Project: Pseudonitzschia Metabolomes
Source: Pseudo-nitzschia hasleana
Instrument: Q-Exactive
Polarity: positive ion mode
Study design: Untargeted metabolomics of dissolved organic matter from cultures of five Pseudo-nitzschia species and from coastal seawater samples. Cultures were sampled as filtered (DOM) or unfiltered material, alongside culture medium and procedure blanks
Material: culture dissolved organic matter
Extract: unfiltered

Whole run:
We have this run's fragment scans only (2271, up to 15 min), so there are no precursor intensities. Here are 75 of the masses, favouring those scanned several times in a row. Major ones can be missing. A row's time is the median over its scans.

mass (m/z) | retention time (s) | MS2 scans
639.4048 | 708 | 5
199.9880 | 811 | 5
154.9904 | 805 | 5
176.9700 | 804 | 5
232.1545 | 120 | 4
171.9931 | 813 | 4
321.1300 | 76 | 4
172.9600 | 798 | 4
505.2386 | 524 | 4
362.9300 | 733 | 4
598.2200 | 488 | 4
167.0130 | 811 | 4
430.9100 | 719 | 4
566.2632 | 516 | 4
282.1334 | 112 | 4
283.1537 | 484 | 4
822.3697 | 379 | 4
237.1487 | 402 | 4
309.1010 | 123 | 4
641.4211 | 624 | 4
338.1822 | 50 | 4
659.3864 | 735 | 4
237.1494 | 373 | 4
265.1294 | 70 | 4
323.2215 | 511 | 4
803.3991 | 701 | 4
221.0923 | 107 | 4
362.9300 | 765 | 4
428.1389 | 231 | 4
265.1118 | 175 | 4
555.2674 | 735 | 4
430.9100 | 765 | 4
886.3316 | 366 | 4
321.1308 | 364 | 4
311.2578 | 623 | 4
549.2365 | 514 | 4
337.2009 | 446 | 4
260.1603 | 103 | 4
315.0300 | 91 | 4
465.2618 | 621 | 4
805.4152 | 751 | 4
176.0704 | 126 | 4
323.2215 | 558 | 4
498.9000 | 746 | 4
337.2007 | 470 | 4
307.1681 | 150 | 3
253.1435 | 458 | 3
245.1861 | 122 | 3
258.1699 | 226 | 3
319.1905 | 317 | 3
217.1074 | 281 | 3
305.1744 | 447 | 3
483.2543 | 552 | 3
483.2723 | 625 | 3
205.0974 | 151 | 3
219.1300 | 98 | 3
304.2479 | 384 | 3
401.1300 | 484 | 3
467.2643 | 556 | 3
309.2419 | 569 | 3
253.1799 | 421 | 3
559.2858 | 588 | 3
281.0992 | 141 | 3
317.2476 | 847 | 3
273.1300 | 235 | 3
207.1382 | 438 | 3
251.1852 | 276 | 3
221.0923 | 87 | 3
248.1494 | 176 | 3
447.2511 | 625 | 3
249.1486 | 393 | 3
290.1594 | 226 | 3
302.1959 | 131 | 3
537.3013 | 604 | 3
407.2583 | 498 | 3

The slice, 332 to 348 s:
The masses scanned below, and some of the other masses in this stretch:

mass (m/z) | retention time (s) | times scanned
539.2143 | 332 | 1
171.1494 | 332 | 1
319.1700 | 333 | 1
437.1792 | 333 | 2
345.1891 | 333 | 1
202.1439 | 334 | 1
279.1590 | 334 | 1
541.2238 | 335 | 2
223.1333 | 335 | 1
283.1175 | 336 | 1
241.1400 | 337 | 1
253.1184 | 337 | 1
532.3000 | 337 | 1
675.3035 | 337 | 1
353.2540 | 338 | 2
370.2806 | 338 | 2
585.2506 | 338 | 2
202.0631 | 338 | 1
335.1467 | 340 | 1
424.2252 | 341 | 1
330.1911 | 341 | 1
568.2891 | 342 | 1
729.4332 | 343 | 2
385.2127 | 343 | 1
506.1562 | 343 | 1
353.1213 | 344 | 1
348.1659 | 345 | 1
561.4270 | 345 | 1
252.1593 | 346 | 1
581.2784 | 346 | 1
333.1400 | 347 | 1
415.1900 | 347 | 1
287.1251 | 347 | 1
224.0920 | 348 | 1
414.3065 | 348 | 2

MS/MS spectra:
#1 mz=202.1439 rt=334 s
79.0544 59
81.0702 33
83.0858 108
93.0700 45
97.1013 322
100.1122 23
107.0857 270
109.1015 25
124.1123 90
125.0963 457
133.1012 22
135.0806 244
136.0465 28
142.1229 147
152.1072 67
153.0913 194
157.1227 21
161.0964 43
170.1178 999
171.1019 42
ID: The ion is C10H20NO3+. Confidence 1.00. Likely class: Fatty Acyls.
Annotated peaks: 171.1019 C9H15O3+ loss of CH5N; 170.1178 C9H16NO2+ loss of CH4O; 153.0913 C9H13O2+; 152.1072 C9H14NO+; 142.1229 C8H16NO+ loss of C2H4O2; 135.0806 C9H11O+; 125.0963 C8H13O+ loss of C2H7NO2; 124.1123 C8H14N+ loss of C2H6O3; 107.0857 C8H11+; 97.1013 C7H13+; 93.0700 C7H9+; 83.0858 C6H11+; 79.0544 C6H7+

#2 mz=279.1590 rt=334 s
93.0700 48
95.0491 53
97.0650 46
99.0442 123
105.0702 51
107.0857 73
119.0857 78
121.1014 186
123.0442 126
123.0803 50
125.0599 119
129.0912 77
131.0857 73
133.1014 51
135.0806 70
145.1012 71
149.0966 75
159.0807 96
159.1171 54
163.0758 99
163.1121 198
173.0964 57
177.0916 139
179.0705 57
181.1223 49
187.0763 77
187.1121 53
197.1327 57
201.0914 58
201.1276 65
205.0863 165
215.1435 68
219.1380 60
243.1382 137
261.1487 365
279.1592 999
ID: The ion is C16H23O4+. Confidence 1.00.
Annotated peaks: 279.1592 precursor; 261.1487 C16H21O3+ loss of H2O; 243.1382 C16H19O2+ loss of 2 H2O; 219.1380 C14H19O2+ loss of C2H4O2; 215.1435 C15H19O+ loss of CH2O2 + H2O; 205.0863 C12H13O3+ loss of C4H10O; 201.1276 C14H17O+ loss of C2H6O3; 201.0914 C13H13O2+; 197.1327 C15H17+; 187.1121 C13H15O+ loss of C3H8O3; 181.1223 C11H17O2+ loss of C5H6O2; 179.0705 C10H11O3+; 177.0916 C11H13O2+; 173.0964 C12H13O+; 163.1121 C11H15O+; 163.0758 C10H11O2+; 159.1171 C12H15+; 159.0807 C11H11O+; 149.0966 C10H13O+; 145.1012 C11H13+; 135.0806 C9H11O+; 133.1014 C10H13+; 131.0857 C10H11+; 129.0912 C7H13O2+; 125.0599 C7H9O2+; 123.0803 C8H11O+; 123.0442 C7H7O2+; 121.1014 C9H13+; 119.0857 C9H11+; 107.0857 C8H11+; 105.0702 C8H9+; 99.0442 C5H7O2+; 97.0650 C6H9O+; 95.0491 C6H7O+; 93.0700 C7H9+

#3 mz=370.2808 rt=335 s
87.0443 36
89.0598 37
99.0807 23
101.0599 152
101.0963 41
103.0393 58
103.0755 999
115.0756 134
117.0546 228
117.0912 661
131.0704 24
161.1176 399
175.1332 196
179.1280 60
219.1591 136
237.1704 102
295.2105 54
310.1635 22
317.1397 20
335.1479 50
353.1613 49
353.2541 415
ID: Likely formula C17H36O7 ([M+NH4]+, ion C17H40NO7+). Confidence 0.96. Likely class: Organooxygen compounds.
Annotated peaks: 353.2541 C17H37O7+ loss of NH3; 237.1704 C11H25O5+; 179.1280 C8H19O4+; 175.1332 C9H19O3+; 161.1176 C8H17O3+; 117.0912 C6H13O2+; 117.0546 C5H9O3+; 115.0756 C6H11O2+; 103.0755 C5H11O2+; 103.0393 C4H7O3+; 101.0963 C6H13O+; 101.0599 C5H9O2+
Chance of each structure for C17H36O7 [M+NH4]+: CC(O)COC(C)COC(C)COC(C)COC(C)COCCO (in silico): 7%; OCCCOCCCOCCCOCCCOCCOCCCO (in silico): 3%; not listed: 90%

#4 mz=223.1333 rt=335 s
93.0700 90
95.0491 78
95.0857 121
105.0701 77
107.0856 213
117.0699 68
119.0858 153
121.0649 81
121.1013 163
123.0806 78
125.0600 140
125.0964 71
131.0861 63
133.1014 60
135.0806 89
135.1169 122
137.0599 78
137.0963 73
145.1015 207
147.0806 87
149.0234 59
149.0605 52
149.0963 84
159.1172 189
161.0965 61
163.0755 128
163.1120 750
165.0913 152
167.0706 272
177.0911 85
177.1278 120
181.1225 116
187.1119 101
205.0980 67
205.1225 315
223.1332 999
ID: The ion is C13H19O3+. Confidence 1.00.
Annotated peaks: 223.1332 precursor; 205.1225 C13H17O2+ loss of H2O; 187.1119 C13H15O+ loss of 2 H2O; 181.1225 C11H17O2+ loss of C2H2O; 177.1278 C12H17O+ loss of CH2O2; 177.0911 C11H13O2+ loss of C2H6O; 167.0706 C9H11O3+ loss of C4H8; 165.0913 C10H13O2+ loss of C3H6O; 163.1120 C11H15O+ loss of C2H4O2; 163.0755 C10H11O2+ loss of C3H8O; 161.0965 C11H13O+ loss of C2H6O2; 159.1172 C12H15+ loss of CH2O2 + H2O; 149.0963 C10H13O+ loss of C3H6O2; 149.0605 C9H9O2+ loss of C4H10O; 147.0806 C10H11O+ loss of C3H8O2; 145.1015 C11H13+ loss of C2H6O3; 137.0963 C9H13O+ loss of C4H6O2; 137.0599 C8H9O2+ loss of C5H10O; 135.1169 C10H15+ loss of C3H4O3; 135.0806 C9H11O+ loss of C4H8O2; 133.1014 C10H13+ loss of C3H6O3; 131.0861 C10H11+ loss of C3H8O3; 125.0964 C8H13O+ loss of C5H6O2; 125.0600 C7H9O2+ loss of C6H10O; 123.0806 C8H11O+; 121.1013 C9H13+; 121.0649 C8H9O+; 119.0858 C9H11+; 117.0699 C9H9+; 107.0856 C8H11+; 105.0701 C8H9+; 95.0857 C7H11+; 95.0491 C6H7O+; 93.0700 C7H9+

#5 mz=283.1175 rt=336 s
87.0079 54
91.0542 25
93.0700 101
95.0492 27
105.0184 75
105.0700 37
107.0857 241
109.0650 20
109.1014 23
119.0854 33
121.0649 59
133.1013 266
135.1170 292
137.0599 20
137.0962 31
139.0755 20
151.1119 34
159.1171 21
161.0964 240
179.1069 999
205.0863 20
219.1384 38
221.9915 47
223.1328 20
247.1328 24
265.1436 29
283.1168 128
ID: Likely formula C14H18O6 ([M+H]+, ion C14H19O6+). Confidence 0.84.
Annotated peaks: 283.1168 precursor; 179.1069 C11H15O2+; 161.0964 C11H13O+; 135.1170 C10H15+; 133.1013 C10H13+; 121.0649 C8H9O+; 107.0857 C8H11+; 105.0184 C3H5O4+; 93.0700 C7H9+; 87.0079 C3H3O3+

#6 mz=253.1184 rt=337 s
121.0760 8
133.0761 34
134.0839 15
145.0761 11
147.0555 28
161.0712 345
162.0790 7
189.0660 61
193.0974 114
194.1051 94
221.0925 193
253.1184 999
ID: Likely formula C12H16N2O4 ([M+H]+, ion C12H17N2O4+). Confidence 0.99.
Annotated peaks: 253.1184 precursor; 221.0925 C11H13N2O3+ loss of CH4O; 194.1051 C10H14N2O2+•; 193.0974 C10H13N2O2+ loss of C2H4O2; 189.0660 C10H9N2O2+; 161.0712 C9H9N2O+ loss of C3H8O3; 147.0555 C8H7N2O+; 133.0761 C8H9N2+
Chance of each structure for C12H16N2O4 [M+H]+: methyl 3-[5-(3-methoxy-3-oxopropyl)pyrazin-2-yl]propanoate, COC(=O)CCc1cnc(CCC(=O)OC)cn1: 11%; not listed: 89%

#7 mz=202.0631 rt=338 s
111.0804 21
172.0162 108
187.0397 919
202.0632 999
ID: Likely formula C9H12ClNO2 ([M+H]+, ion C9H13ClNO2+). Confidence 0.86.
Annotated peaks: 202.0632 precursor; 187.0397 C8H10ClNO2+•; 172.0162 C7H7ClNO2+ loss of C2H6

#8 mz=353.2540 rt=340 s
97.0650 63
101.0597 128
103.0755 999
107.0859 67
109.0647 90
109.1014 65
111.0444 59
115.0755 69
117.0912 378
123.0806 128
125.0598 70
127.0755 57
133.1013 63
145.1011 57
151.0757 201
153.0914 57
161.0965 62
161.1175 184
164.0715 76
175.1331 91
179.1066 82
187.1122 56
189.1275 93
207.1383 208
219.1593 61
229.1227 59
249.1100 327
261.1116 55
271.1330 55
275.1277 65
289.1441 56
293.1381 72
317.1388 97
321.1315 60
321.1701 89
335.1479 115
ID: Elutes with scan 3, and together they fit one molecule, C17H36O7, as [M+NH4]+ there and [M+H]+ here. So this ion is probably C17H37O7+.
Annotated peaks: 219.1593 C11H23O4+; 189.1275 C13H17O+; 187.1122 C13H15O+; 179.1066 C11H15O2+; 175.1331 C9H19O3+; 161.1175 C8H17O3+; 161.0965 C11H13O+; 153.0914 C9H13O2+; 151.0757 C9H11O2+; 145.1011 C11H13+; 133.1013 C10H13+; 127.0755 C7H11O2+; 125.0598 C7H9O2+; 123.0806 C8H11O+; 117.0912 C6H13O2+; 115.0755 C6H11O2+; 111.0444 C6H7O2+; 109.1014 C8H13+; 109.0647 C7H9O+; 107.0859 C8H11+; 103.0755 C5H11O2+; 101.0597 C5H9O2+; 97.0650 C6H9O+

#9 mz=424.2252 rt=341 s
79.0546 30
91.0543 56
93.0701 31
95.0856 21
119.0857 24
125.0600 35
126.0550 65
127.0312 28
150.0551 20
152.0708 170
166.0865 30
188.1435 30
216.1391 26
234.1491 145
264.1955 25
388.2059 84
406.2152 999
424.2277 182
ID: Likely formula C23H34ClNO4 ([M+H]+, ion C23H35ClNO4+). Confidence 0.90.
Annotated peaks: 424.2277 precursor; 406.2152 C23H33ClNO3+ loss of H2O; 234.1491 C14H20NO2+; 152.0708 C8H10NO2+; 126.0550 C6H8NO2+; 91.0543 C7H7+

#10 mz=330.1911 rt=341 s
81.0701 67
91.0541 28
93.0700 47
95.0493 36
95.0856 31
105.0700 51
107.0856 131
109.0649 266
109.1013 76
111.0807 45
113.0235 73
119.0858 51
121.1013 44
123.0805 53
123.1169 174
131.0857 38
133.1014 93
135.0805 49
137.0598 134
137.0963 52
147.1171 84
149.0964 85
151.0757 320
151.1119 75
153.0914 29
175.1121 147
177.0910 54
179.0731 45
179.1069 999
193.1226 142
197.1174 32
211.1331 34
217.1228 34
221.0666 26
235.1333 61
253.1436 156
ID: The ion is C16H28NO6+. Confidence 0.99.
Annotated peaks: 253.1436 C14H21O4+ loss of C2H7NO2; 235.1333 C14H19O3+; 193.1226 C12H17O2+; 179.1069 C11H15O2+; 177.0910 C11H13O2+; 175.1121 C12H15O+; 151.1119 C10H15O+; 151.0757 C9H11O2+; 149.0964 C10H13O+; 147.1171 C11H15+; 137.0963 C9H13O+; 137.0598 C8H9O2+; 135.0805 C9H11O+; 133.1014 C10H13+; 123.1169 C9H15+; 123.0805 C8H11O+; 121.1013 C9H13+; 119.0858 C9H11+; 113.0235 C5H5O3+; 111.0807 C7H11O+; 109.1013 C8H13+; 109.0649 C7H9O+; 107.0856 C8H11+; 105.0700 C8H9+; 93.0700 C7H9+; 81.0701 C6H9+

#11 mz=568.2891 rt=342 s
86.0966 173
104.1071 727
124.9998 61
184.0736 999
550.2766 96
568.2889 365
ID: Formula candidates: C25H47NO11P+ 0.75; C27H47KNO9+ 0.13; C30H43NNaO8+ 0.11. Assuming C25H47NO11P+: fragment formulas: 550.2766 C25H45NO10P+, 184.0736 C5H15NO4P+, 124.9998 C2H6O4P+, 104.1071 C5H14NO+, 86.0966 C5H12N+.

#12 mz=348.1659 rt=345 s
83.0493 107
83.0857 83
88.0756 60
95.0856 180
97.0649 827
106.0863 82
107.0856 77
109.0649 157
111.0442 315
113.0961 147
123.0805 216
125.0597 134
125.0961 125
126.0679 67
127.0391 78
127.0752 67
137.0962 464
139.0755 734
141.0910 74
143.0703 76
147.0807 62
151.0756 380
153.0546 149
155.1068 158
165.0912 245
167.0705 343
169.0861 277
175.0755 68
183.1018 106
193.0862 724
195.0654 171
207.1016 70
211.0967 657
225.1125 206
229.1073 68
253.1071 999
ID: Likely formula C15H22O8 ([M+NH4]+, ion C15H26NO8+). Confidence 0.98.
Annotated peaks: 253.1071 C13H17O5+; 229.1073 C11H17O5+; 225.1125 C12H17O4+; 211.0967 C11H15O4+; 207.1016 C12H15O3+; 183.1018 C10H15O3+; 175.0755 C11H11O2+; 169.0861 C9H13O3+; 167.0705 C9H11O3+; 165.0912 C10H13O2+; 155.1068 C9H15O2+; 153.0546 C8H9O3+; 151.0756 C9H11O2+; 147.0807 C10H11O+; 143.0703 C7H11O3+; 141.0910 C8H13O2+; 139.0755 C8H11O2+; 137.0962 C9H13O+; 127.0752 C7H11O2+; 127.0391 C6H7O3+; 125.0961 C8H13O+; 125.0597 C7H9O2+; 123.0805 C8H11O+; 113.0961 C7H13O+; 111.0442 C6H7O2+; 109.0649 C7H9O+; 107.0856 C8H11+; 97.0649 C6H9O+; 95.0856 C7H11+; 83.0857 C6H11+; 83.0493 C5H7O+

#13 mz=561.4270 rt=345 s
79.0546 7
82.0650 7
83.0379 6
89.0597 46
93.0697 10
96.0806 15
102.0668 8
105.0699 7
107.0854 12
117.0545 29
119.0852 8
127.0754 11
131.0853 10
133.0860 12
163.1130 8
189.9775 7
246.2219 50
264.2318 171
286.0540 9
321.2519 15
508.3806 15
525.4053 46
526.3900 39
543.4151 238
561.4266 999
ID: The ion is C33H57N2O5+. Confidence 1.00.
Annotated peaks: 561.4266 precursor; 543.4151 C33H55N2O4+ loss of H2O; 526.3900 C33H52NO4+ loss of H2O + NH3; 525.4053 C33H53N2O3+ loss of 2 H2O; 508.3806 C33H50NO3+ loss of 2 H2O + NH3; 264.2318 C17H30NO+; 246.2219 C17H28N+; 131.0853 C10H11+; 127.0754 C7H11O2+; 117.0545 C5H9O3+; 107.0854 C8H11+; 96.0806 C6H10N+; 93.0697 C7H9+

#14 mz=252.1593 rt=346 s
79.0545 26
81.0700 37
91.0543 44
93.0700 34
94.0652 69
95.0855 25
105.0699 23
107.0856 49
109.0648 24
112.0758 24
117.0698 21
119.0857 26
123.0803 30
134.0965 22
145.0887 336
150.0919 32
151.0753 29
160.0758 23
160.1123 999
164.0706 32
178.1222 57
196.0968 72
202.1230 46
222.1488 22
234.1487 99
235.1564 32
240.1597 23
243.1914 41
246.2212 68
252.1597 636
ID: Likely formula C14H21NO3 ([M+H]+, ion C14H22NO3+). Confidence 0.91.
Annotated peaks: 252.1597 precursor; 234.1487 C14H20NO2+ loss of H2O; 202.1230 C13H16NO+; 196.0968 C10H14NO3+ loss of C4H8; 178.1222 C11H16NO+ loss of C3H6O2; 160.1123 C11H14N+ loss of C3H8O3; 145.0887 C10H11N+•; 107.0856 C8H11+; 94.0652 C6H8N+; 91.0543 C7H7+

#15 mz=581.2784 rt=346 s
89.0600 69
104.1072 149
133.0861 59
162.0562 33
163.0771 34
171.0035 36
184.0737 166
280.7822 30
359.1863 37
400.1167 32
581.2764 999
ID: Small ions: 133.0861 C6H13O3+, 104.1072 C5H14NO+, 89.0600 C4H9O2+. Possible markers: 133.0861 (polyethylene glycol unit), 104.1072 (choline), 89.0600 (polyethylene glycol unit).

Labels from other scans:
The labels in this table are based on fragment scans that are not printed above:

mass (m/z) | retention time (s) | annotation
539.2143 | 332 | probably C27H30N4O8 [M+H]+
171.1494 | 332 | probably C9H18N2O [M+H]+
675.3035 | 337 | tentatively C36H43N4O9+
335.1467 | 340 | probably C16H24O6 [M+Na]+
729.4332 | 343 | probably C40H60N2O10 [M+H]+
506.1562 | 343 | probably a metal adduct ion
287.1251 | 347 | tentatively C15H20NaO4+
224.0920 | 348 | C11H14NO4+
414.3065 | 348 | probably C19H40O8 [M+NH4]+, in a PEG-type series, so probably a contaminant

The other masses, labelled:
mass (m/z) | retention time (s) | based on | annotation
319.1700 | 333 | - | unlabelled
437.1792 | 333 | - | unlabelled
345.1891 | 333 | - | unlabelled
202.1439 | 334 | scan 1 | C10H20NO3+
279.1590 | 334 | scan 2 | C16H23O4+
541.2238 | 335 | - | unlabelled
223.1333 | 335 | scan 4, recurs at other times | C13H19O3+ (perhaps background, or a peak's tail)
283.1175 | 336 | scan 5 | probably C14H18O6 [M+H]+
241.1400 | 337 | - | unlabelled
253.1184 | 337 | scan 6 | probably C12H16N2O4 [M+H]+
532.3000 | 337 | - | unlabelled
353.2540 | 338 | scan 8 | probably C17H36O7 [M+H]+
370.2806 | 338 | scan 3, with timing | probably [M+NH4]+ of the molecule that gives 353.2540 (C17H36O7)
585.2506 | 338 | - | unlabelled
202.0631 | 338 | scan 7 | probably C9H12ClNO2 [M+H]+
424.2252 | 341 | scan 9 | probably C23H34ClNO4 [M+H]+
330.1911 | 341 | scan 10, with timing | probably [M+NH4]+ of the molecule that gives 335.1467 (C16H24O6)
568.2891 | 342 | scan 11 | unlabelled
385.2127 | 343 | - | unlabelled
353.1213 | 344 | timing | probably [M+Na]+ of the molecule that gives 348.1659 (C15H22O8)
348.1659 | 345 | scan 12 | probably C15H22O8 [M+NH4]+
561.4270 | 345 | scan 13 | C33H57N2O5+
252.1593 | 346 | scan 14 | probably C14H21NO3 [M+H]+
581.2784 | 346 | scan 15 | unlabelled
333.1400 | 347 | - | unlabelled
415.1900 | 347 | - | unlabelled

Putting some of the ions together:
- At 338 s, 2 masses probably come from one molecule, C17H36O7: 353.2540 [M+H]+ and 370.2806 [M+NH4]+.
- At 340 s, 2 masses probably come from one molecule, C16H24O6: 335.1467 [M+Na]+ and 330.1911 [M+NH4]+.
- At 345 s, 2 masses probably come from one molecule, C15H22O8: 348.1659 [M+NH4]+ and 353.1213 [M+Na]+.